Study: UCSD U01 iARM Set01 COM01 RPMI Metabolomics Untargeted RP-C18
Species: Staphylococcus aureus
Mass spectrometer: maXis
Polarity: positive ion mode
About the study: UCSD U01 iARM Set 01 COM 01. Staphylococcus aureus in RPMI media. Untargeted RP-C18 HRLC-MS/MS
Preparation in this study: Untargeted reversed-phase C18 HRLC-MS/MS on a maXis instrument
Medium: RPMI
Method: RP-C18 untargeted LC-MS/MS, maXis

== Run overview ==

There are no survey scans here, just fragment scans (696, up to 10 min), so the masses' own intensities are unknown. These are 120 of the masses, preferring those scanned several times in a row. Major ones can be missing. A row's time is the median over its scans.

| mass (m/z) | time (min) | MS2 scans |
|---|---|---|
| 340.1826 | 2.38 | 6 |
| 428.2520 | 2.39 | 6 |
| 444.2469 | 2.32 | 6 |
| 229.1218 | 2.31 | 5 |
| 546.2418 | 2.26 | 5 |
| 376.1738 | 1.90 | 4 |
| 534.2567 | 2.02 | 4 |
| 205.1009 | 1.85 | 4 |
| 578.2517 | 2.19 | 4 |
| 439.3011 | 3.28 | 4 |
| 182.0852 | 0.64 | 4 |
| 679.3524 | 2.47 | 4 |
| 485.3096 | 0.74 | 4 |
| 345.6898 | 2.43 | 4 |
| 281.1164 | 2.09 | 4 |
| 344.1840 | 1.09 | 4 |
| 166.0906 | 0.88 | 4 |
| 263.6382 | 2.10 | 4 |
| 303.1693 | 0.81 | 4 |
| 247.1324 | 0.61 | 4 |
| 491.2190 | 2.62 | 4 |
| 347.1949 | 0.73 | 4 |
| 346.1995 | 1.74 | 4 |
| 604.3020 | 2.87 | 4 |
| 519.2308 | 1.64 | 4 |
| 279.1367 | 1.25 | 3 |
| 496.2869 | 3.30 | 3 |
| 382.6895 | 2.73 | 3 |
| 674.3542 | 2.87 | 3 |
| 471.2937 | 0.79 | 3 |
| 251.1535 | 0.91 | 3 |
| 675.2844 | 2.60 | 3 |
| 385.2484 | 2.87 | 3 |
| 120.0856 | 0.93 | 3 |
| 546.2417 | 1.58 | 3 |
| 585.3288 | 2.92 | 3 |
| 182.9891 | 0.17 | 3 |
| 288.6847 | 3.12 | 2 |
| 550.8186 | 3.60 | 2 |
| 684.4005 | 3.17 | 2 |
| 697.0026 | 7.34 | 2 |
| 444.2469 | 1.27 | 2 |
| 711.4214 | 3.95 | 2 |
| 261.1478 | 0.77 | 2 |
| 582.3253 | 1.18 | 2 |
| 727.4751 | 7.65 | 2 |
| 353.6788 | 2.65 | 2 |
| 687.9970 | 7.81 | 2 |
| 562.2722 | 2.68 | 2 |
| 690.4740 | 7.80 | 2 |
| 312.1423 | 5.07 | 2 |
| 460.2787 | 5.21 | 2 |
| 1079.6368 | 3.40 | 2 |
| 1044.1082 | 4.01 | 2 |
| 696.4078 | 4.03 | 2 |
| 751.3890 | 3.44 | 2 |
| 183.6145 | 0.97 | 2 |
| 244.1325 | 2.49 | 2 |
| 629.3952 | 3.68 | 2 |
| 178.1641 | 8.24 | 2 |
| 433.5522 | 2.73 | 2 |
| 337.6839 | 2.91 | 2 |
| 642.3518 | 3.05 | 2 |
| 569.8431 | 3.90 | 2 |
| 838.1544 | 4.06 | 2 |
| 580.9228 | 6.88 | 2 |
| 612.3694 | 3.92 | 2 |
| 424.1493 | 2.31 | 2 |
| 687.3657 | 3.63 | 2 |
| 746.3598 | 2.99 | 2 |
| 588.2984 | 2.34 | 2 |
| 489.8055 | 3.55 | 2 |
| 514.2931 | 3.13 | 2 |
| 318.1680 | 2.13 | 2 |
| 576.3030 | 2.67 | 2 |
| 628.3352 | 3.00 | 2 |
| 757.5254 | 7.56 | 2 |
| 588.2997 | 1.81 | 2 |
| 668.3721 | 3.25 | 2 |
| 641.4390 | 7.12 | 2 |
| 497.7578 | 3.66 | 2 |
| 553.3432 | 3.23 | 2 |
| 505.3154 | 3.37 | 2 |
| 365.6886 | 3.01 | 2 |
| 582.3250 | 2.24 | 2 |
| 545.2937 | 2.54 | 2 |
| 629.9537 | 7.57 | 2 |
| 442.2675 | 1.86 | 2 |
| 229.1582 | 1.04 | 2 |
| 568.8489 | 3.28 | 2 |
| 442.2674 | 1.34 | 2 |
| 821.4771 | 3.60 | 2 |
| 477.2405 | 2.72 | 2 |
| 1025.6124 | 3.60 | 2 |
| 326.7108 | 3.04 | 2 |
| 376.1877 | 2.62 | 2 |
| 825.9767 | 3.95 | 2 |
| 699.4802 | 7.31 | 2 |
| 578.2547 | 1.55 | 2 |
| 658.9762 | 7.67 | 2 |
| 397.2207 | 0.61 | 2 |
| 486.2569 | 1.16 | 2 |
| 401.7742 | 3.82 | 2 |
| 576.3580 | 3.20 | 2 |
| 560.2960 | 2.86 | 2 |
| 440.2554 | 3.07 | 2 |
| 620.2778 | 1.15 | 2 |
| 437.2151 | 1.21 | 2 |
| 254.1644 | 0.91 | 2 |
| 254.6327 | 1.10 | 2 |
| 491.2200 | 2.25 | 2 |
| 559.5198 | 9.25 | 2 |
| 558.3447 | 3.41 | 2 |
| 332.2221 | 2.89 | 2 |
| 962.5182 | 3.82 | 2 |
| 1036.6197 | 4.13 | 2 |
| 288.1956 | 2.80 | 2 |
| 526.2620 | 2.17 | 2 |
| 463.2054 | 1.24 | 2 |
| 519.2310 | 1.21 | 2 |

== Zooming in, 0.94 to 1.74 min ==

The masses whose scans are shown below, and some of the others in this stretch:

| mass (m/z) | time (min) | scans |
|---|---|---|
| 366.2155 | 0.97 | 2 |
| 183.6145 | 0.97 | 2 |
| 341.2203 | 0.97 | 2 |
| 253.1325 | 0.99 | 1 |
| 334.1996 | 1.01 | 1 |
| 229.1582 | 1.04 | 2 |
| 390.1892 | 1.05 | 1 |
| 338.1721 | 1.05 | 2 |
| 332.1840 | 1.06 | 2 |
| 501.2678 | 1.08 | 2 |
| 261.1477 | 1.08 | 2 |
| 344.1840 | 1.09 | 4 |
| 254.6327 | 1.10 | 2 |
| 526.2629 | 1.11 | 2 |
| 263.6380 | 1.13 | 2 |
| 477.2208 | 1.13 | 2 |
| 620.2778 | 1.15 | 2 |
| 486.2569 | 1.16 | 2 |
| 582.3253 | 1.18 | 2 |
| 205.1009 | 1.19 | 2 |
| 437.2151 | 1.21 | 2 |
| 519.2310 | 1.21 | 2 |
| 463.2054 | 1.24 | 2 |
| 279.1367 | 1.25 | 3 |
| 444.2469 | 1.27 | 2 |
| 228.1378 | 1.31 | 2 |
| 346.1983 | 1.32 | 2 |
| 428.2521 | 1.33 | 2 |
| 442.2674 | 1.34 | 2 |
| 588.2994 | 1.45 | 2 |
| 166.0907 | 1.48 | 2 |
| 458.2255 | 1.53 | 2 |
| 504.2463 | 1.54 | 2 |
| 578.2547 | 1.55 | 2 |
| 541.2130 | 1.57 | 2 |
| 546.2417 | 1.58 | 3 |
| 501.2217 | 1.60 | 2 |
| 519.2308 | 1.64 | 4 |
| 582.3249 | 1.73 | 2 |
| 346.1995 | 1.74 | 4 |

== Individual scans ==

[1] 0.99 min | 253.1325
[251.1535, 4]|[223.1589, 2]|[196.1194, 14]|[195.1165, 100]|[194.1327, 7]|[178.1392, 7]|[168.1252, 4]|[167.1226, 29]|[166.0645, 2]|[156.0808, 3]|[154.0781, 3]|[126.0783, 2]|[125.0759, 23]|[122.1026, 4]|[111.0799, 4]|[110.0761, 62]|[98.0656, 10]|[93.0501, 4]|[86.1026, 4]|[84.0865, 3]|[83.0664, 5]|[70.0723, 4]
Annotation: Ion formula probably C11H17N4O3+. The call may need more than this one scan. Some main peaks are unassigned, so the spectrum may be mixed.

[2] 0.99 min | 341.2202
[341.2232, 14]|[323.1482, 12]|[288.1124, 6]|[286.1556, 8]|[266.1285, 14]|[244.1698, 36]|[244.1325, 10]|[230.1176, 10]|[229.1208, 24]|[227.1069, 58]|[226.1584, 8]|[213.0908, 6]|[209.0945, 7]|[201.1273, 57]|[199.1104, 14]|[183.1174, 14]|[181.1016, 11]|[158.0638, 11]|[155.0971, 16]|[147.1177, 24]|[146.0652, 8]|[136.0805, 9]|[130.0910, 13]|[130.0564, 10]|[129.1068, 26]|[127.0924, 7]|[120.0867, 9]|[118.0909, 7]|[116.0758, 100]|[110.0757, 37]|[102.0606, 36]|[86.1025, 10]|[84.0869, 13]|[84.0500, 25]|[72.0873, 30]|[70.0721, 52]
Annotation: Ion formula probably C16H29N4O4+. Some main peaks are unassigned, so the spectrum may be mixed.

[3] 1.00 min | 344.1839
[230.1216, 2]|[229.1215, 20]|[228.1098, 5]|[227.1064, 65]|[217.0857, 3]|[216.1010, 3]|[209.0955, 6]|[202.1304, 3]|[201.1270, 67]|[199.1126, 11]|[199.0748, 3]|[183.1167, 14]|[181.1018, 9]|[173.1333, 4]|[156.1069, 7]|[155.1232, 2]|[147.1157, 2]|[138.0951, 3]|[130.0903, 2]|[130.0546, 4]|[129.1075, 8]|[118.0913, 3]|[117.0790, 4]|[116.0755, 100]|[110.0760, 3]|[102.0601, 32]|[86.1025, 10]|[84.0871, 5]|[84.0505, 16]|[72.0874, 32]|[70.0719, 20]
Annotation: Ion formula probably C15H26N3O6+. Some main peaks are unassigned, so the spectrum may be mixed.

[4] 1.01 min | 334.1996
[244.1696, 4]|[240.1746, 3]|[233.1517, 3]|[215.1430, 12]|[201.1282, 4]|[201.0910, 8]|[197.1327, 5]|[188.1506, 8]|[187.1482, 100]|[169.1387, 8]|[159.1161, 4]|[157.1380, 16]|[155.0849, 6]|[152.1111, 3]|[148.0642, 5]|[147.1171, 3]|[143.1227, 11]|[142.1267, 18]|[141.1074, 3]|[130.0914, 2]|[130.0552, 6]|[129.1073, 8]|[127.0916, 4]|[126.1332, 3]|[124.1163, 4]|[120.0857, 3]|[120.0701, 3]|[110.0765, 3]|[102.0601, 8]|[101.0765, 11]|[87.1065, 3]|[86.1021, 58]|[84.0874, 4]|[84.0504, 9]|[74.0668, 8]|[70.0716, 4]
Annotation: Likely formula C14H27N3O6 ([M+H]+, ion C14H28N3O6+). Some main peaks are unassigned, so the spectrum may be mixed.

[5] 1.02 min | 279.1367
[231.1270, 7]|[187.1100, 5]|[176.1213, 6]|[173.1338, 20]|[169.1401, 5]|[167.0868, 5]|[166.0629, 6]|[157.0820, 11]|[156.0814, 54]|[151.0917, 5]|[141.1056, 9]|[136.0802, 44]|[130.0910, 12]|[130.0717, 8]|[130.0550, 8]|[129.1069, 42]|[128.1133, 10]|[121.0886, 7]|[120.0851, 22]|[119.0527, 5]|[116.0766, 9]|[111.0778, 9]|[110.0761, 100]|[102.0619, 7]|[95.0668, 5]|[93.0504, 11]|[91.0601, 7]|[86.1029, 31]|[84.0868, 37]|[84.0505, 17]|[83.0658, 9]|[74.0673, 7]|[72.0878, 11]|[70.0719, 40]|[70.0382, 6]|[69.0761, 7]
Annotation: Ion formula probably C14H19N2O4+. This scan alone may not settle the call. Some main peaks are unassigned, so the spectrum may be mixed.

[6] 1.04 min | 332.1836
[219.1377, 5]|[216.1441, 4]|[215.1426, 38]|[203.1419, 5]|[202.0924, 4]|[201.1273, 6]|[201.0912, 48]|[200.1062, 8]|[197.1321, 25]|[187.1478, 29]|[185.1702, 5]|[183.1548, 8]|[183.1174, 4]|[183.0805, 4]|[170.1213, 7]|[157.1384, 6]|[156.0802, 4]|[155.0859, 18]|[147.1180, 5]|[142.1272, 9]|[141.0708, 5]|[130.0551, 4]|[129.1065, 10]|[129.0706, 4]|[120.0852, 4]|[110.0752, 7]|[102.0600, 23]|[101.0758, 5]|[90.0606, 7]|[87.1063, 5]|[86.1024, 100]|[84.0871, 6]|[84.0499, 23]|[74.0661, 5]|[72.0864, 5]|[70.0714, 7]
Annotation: Ion formula probably C14H26N3O6+. The call may need more than this one scan. Some main peaks are unassigned, so the spectrum may be mixed.

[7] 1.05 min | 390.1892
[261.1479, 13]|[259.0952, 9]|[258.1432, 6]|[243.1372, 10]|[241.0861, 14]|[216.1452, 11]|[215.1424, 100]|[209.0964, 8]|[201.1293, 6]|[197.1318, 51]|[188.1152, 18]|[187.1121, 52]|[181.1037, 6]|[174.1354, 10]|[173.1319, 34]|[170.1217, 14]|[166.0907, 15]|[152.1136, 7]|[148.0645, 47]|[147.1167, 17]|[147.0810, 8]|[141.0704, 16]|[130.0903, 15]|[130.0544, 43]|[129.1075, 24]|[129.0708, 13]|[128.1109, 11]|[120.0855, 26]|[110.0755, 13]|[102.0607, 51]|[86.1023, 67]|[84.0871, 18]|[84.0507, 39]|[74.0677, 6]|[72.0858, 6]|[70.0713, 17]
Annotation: Neutral losses: C5H7NO3 to 261.1479.

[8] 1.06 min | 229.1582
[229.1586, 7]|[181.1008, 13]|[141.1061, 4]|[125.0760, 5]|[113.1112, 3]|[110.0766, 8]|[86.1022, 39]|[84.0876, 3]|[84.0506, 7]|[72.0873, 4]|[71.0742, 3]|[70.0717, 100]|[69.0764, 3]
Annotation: Composition C16H21O+; not identified further. May be an in-source fragment. Some main peaks are unassigned, so the spectrum may be mixed.

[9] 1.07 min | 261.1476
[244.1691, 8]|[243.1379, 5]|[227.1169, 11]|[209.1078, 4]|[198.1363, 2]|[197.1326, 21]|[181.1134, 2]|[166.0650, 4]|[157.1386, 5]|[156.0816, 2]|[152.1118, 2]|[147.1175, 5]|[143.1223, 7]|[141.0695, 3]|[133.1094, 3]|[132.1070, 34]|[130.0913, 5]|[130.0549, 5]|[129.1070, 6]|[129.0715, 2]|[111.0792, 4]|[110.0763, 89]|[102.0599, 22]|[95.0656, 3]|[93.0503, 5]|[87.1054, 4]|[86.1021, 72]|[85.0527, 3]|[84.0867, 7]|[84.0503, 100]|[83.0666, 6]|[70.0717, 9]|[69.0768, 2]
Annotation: Ion formula probably C11H21N2O5+. The call may need more than this one scan. Some main peaks are unassigned, so the spectrum may be mixed.

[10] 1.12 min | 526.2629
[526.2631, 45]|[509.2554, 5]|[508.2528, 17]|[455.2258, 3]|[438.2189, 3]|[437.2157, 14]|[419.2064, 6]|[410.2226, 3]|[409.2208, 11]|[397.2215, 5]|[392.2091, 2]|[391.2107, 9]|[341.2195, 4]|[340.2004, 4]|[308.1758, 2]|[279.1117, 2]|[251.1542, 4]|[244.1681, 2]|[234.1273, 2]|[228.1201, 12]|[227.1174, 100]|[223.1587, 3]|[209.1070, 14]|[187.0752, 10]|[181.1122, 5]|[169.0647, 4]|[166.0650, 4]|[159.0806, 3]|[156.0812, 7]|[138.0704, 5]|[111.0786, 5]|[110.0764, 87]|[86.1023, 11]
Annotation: [M+H]+ of C22H35N7O8; a weak lead is CC(C)CC(NC(=O)CNC(=O)C(N)CCC(=O)O)C(=O)NC(Cc1cnc[nH]1)C(=O)NC(C)C(=O)O or something close to it. Estimated probability 0.51. Class: Polypeptides. This scan alone may not settle the call.
Peak formulas, by exact mass:
526.2631 precursor
508.2528 C22H34N7O7+
437.2157 C19H29N6O6+
419.2064 C19H27N6O5+
409.2208 C18H29N6O5+
227.1174 C14H15N2O+
209.1070 C14H13N2+
187.0752 C12H11O2+
169.0647 C12H9O+
166.0650 C12H8N+
156.0812 C11H10N+
Possible structures for C22H35N7O8 [M+H]+ (probability):
CC(C)CC(NC(=O)CNC(=O)C(N)CCC(=O)O)C(=O)NC(Cc1cnc[nH]1)C(=O)NC(C)C(=O)O (22%)
CCC(C)C(NC(=O)CNC(=O)C(N)CCC(=O)O)C(=O)NC(Cc1cnc[nH]1)C(=O)NC(C)C(=O)O (in silico) (3%)
other (75%)

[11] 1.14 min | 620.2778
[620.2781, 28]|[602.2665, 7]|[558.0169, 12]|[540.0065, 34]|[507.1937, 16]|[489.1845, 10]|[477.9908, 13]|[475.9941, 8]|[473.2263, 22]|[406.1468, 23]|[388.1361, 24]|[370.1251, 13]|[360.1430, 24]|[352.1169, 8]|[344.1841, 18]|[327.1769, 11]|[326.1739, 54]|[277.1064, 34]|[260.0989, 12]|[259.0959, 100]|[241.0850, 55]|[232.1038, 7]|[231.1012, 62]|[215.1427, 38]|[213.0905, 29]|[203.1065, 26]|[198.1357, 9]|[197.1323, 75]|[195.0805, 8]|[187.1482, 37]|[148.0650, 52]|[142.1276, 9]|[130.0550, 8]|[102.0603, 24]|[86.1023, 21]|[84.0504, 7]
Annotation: Likely formula C25H41N5O13 ([M+H]+, ion C25H42N5O13+). Estimated probability 0.99. Class: Polypeptides.
Peak formulas, by exact mass:
620.2781 precursor
602.2665 C25H40N5O12+
406.1468 C15H24N3O10+
388.1361 C15H22N3O9+
370.1251 C15H20N3O8+
360.1430 C14H22N3O8+
241.0850 C15H13O3+
231.1012 C14H15O3+
215.1427 C15H19O+
213.0905 C14H13O2+
203.1065 C13H15O2+
197.1323 C15H17+
195.0805 C14H11O+
187.1482 C14H19+

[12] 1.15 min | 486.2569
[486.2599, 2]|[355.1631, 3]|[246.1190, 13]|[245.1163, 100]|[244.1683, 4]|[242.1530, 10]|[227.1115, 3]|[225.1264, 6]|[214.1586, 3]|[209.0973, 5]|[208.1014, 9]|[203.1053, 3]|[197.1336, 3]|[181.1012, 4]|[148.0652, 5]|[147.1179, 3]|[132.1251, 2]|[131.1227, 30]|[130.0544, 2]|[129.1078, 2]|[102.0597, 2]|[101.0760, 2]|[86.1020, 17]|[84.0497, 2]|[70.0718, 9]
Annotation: Ion formula probably C21H36N5O8+. Estimated probability 0.54.
Peak formulas, by exact mass:
486.2599 precursor
245.1163 C15H17O3+
242.1530 C16H20NO+
225.1264 C16H17O+
209.0973 C15H13O+

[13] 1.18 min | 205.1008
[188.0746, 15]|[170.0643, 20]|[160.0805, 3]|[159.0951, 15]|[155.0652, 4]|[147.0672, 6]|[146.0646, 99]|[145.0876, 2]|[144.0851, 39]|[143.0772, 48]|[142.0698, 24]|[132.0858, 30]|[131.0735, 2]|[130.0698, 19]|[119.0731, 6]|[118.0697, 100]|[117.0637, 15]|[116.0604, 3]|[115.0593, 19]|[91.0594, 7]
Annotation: Ranked ion formulas (unconfirmed): C8H17N2O2S+ 0.90. The first would be C8H16N2O2S as [M+H]+. If C8H17N2O2S+: assigned ions: 188.0746 C8H14NO2S+, 170.0643 C8H12NOS+, 159.0951 C7H15N2S+, 146.0646 C6H12NOS+, 144.0851 C7H14NS+, 142.0698 C7H12NS+, 132.0858 C6H14NS+, 130.0698 C6H12NS+, 118.0697 C5H12NS+, 115.0593 C6H11S+, 91.0594 C4H11S+. Neutral losses: NH3 to 188.0746, H2O + NH3 to 170.0643, CH2O2 to 159.0951, C2H5NO2 to 130.0698.

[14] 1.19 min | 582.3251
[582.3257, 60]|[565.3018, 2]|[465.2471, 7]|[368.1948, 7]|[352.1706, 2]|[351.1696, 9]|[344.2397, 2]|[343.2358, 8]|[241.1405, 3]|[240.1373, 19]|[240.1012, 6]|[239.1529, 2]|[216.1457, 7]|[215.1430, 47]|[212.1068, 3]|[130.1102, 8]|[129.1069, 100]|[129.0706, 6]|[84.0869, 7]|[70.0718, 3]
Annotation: Likely formula C26H43N7O8 ([M+H]+, ion C26H44N7O8+).

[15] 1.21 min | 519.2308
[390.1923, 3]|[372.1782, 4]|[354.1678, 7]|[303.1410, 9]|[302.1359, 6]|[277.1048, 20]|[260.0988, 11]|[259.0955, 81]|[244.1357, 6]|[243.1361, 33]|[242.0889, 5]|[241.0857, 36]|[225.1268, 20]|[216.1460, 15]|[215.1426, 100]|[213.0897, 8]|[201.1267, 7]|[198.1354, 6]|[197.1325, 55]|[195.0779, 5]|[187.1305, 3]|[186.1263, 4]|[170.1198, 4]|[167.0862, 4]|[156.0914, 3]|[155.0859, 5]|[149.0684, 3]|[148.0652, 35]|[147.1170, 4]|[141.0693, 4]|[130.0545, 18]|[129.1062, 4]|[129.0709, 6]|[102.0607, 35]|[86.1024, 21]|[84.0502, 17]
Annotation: Likely formula C21H34N4O11 ([M+H]+, ion C21H35N4O11+). Estimated probability 0.89. Class: Polypeptides. This scan alone may not settle the call.
Peak formulas, by exact mass:
372.1782 C16H26N3O7+
354.1678 C16H24N3O6+
302.1359 C12H20N3O6+
244.1357 C15H18NO2+
241.0857 C15H13O3+
225.1268 C16H17O+
215.1426 C15H19O+
201.1267 C14H17O+
197.1325 C15H17+
195.0779 C9H11N2O3+
186.1263 C13H16N+
155.0859 C12H11+
141.0693 C11H9+
129.0709 C10H9+

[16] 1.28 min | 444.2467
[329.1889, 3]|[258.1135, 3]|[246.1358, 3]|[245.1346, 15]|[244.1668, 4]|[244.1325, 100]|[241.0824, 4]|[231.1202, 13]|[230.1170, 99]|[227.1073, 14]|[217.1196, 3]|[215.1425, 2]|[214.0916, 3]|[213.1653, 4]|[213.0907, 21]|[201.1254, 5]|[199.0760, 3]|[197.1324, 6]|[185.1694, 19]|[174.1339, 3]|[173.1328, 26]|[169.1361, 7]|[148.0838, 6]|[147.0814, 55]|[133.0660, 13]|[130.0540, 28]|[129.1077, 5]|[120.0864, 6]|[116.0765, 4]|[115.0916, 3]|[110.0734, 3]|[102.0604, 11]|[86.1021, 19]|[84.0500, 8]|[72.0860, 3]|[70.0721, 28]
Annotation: Likely formula C19H33N5O7 ([M+H]+, ion C19H34N5O7+). This scan alone may not settle the call. Estimated probability 0.85.
Peak formulas, by exact mass:
244.1668 C11H22N3O3+
244.1325 C15H18NO2+
241.0824 C10H13N2O5+
230.1170 C14H16NO2+
227.1073 C15H15O2+
213.1653 C16H21+
213.0907 C14H13O2+
201.1254 C9H17N2O3+
197.1324 C15H17+
173.1328 C13H17+
147.0814 C10H11O+
133.0660 C9H9O+

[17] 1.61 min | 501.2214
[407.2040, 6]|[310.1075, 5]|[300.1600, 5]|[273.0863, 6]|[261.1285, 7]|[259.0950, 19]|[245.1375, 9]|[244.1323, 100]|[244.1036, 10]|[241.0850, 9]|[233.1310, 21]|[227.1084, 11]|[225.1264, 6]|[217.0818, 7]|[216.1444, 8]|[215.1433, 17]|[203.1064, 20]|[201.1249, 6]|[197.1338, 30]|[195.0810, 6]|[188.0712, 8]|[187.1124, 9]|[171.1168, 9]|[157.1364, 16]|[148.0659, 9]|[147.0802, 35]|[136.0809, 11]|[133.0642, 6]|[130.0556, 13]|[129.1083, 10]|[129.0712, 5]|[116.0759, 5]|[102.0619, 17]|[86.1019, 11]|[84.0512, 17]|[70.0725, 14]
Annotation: Composition C21H33N4O10+; not identified further. Another ion of the same compound would help confirm this. Estimated probability 0.94.
Peak formulas, by exact mass:
407.2040 C17H31N2O9+
310.1075 C18H16NO4+
300.1600 C18H22NO3+
273.0863 C14H13N2O4+
261.1285 C19H17O+
244.1323 C15H18NO2+
244.1036 C7H18NO8+
241.0850 C15H13O3+
227.1084 C15H15O2+
225.1264 C16H17O+
217.0818 C8H13N2O5+
215.1433 C15H19O+
203.1064 C13H15O2+
201.1249 C9H17N2O3+
197.1338 C15H17+
195.0810 C14H11O+
188.0712 C11H10NO2+
187.1124 C13H15O+
171.1168 C13H15+
147.0802 C10H11O+
133.0642 C9H9O+
129.0712 C10H9+

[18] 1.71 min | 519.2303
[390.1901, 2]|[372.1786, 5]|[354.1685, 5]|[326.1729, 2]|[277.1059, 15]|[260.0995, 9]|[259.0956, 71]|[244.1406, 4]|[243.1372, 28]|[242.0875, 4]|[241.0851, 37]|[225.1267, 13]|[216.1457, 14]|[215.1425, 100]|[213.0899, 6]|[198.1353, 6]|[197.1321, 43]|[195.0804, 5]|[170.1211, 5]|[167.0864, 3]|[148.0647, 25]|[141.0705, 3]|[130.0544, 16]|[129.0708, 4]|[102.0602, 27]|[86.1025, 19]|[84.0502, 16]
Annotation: Likely formula C21H34N4O11 ([M+H]+, ion C21H35N4O11+). Estimated probability 0.95. Class: Polypeptides.
Peak formulas, by exact mass:
372.1786 C16H26N3O7+
354.1685 C16H24N3O6+
243.1372 C16H19O2+
241.0851 C15H13O3+
225.1267 C16H17O+
215.1425 C15H19O+
197.1321 C15H17+
195.0804 C14H11O+
Possible structures for C21H34N4O11 [M+H]+ (probability):
CC(C)CC(NC(=O)C(N)CCC(=O)O)C(=O)NC(CCC(=O)O)C(=O)NC(CCC(=O)O)C(=O)O (in silico) (15%)
other (85%)

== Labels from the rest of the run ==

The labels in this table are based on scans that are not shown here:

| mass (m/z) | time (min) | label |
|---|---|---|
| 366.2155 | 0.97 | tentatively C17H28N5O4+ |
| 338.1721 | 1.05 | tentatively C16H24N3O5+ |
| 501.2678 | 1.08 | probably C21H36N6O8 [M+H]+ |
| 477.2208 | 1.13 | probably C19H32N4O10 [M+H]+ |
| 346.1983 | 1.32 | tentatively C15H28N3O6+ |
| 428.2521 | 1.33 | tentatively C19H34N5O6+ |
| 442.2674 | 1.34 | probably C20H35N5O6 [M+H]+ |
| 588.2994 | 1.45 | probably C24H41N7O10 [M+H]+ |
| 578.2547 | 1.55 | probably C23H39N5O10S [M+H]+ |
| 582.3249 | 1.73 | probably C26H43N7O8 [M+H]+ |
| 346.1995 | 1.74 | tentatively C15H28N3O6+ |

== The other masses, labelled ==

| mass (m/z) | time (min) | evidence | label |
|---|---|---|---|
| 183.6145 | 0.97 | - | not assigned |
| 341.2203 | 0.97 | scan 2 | tentatively C16H29N4O4+ (the spectrum may be mixed) |
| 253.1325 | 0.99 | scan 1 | tentatively C11H17N4O3+ (the spectrum may be mixed) |
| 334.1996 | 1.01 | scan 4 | probably C14H27N3O6 [M+H]+ (the spectrum may be mixed) |
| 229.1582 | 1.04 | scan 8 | probably C16H21O+ (the spectrum may be mixed) |
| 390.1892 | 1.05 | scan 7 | not assigned |
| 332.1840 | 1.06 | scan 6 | tentatively C14H26N3O6+ (the spectrum may be mixed) |
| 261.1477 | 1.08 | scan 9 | tentatively C11H21N2O5+ (the spectrum may be mixed) |
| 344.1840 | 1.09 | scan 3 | tentatively C15H26N3O6+ (the spectrum may be mixed) |
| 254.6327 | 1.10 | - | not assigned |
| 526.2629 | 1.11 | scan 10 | tentatively CC(C)CC(NC(=O)CNC(=O)C(N)CCC(=O)O)C(=O)NC(Cc1cnc[nH]1)C(=O)NC(C)C(=O)O or an isomer, C22H35N7O8 [M+H]+ |
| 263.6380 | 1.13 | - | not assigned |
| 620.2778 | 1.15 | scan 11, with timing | probably C25H41N5O13 [M+H]+, though it may just be [M+K]+ of the molecule that gives 582.3253 (C26H43N7O8) |
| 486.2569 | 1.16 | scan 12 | tentatively C21H36N5O8+ |
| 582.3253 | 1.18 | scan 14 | probably C26H43N7O8 [M+H]+ |
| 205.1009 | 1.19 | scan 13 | not assigned |
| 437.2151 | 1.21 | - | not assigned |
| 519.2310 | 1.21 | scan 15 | probably C21H34N4O11 [M+H]+ |
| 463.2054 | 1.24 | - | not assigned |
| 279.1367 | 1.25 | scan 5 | tentatively C14H19N2O4+ (the spectrum may be mixed) |
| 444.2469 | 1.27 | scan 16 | probably C19H33N5O7 [M+H]+ |
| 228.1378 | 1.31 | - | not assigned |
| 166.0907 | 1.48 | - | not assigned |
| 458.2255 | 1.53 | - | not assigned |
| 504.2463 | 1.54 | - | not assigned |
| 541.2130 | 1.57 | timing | probably [M+Na]+ of the molecule that gives 519.2308 (C21H34N4O11) |
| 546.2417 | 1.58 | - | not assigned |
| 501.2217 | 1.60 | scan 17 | probably C21H33N4O10+ |
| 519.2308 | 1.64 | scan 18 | probably C21H34N4O11 [M+H]+ |

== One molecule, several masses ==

- At 1.64 min, 2 masses probably come from one molecule, C21H34N4O11: 519.2308 [M+H]+ and 541.2130 [M+Na]+.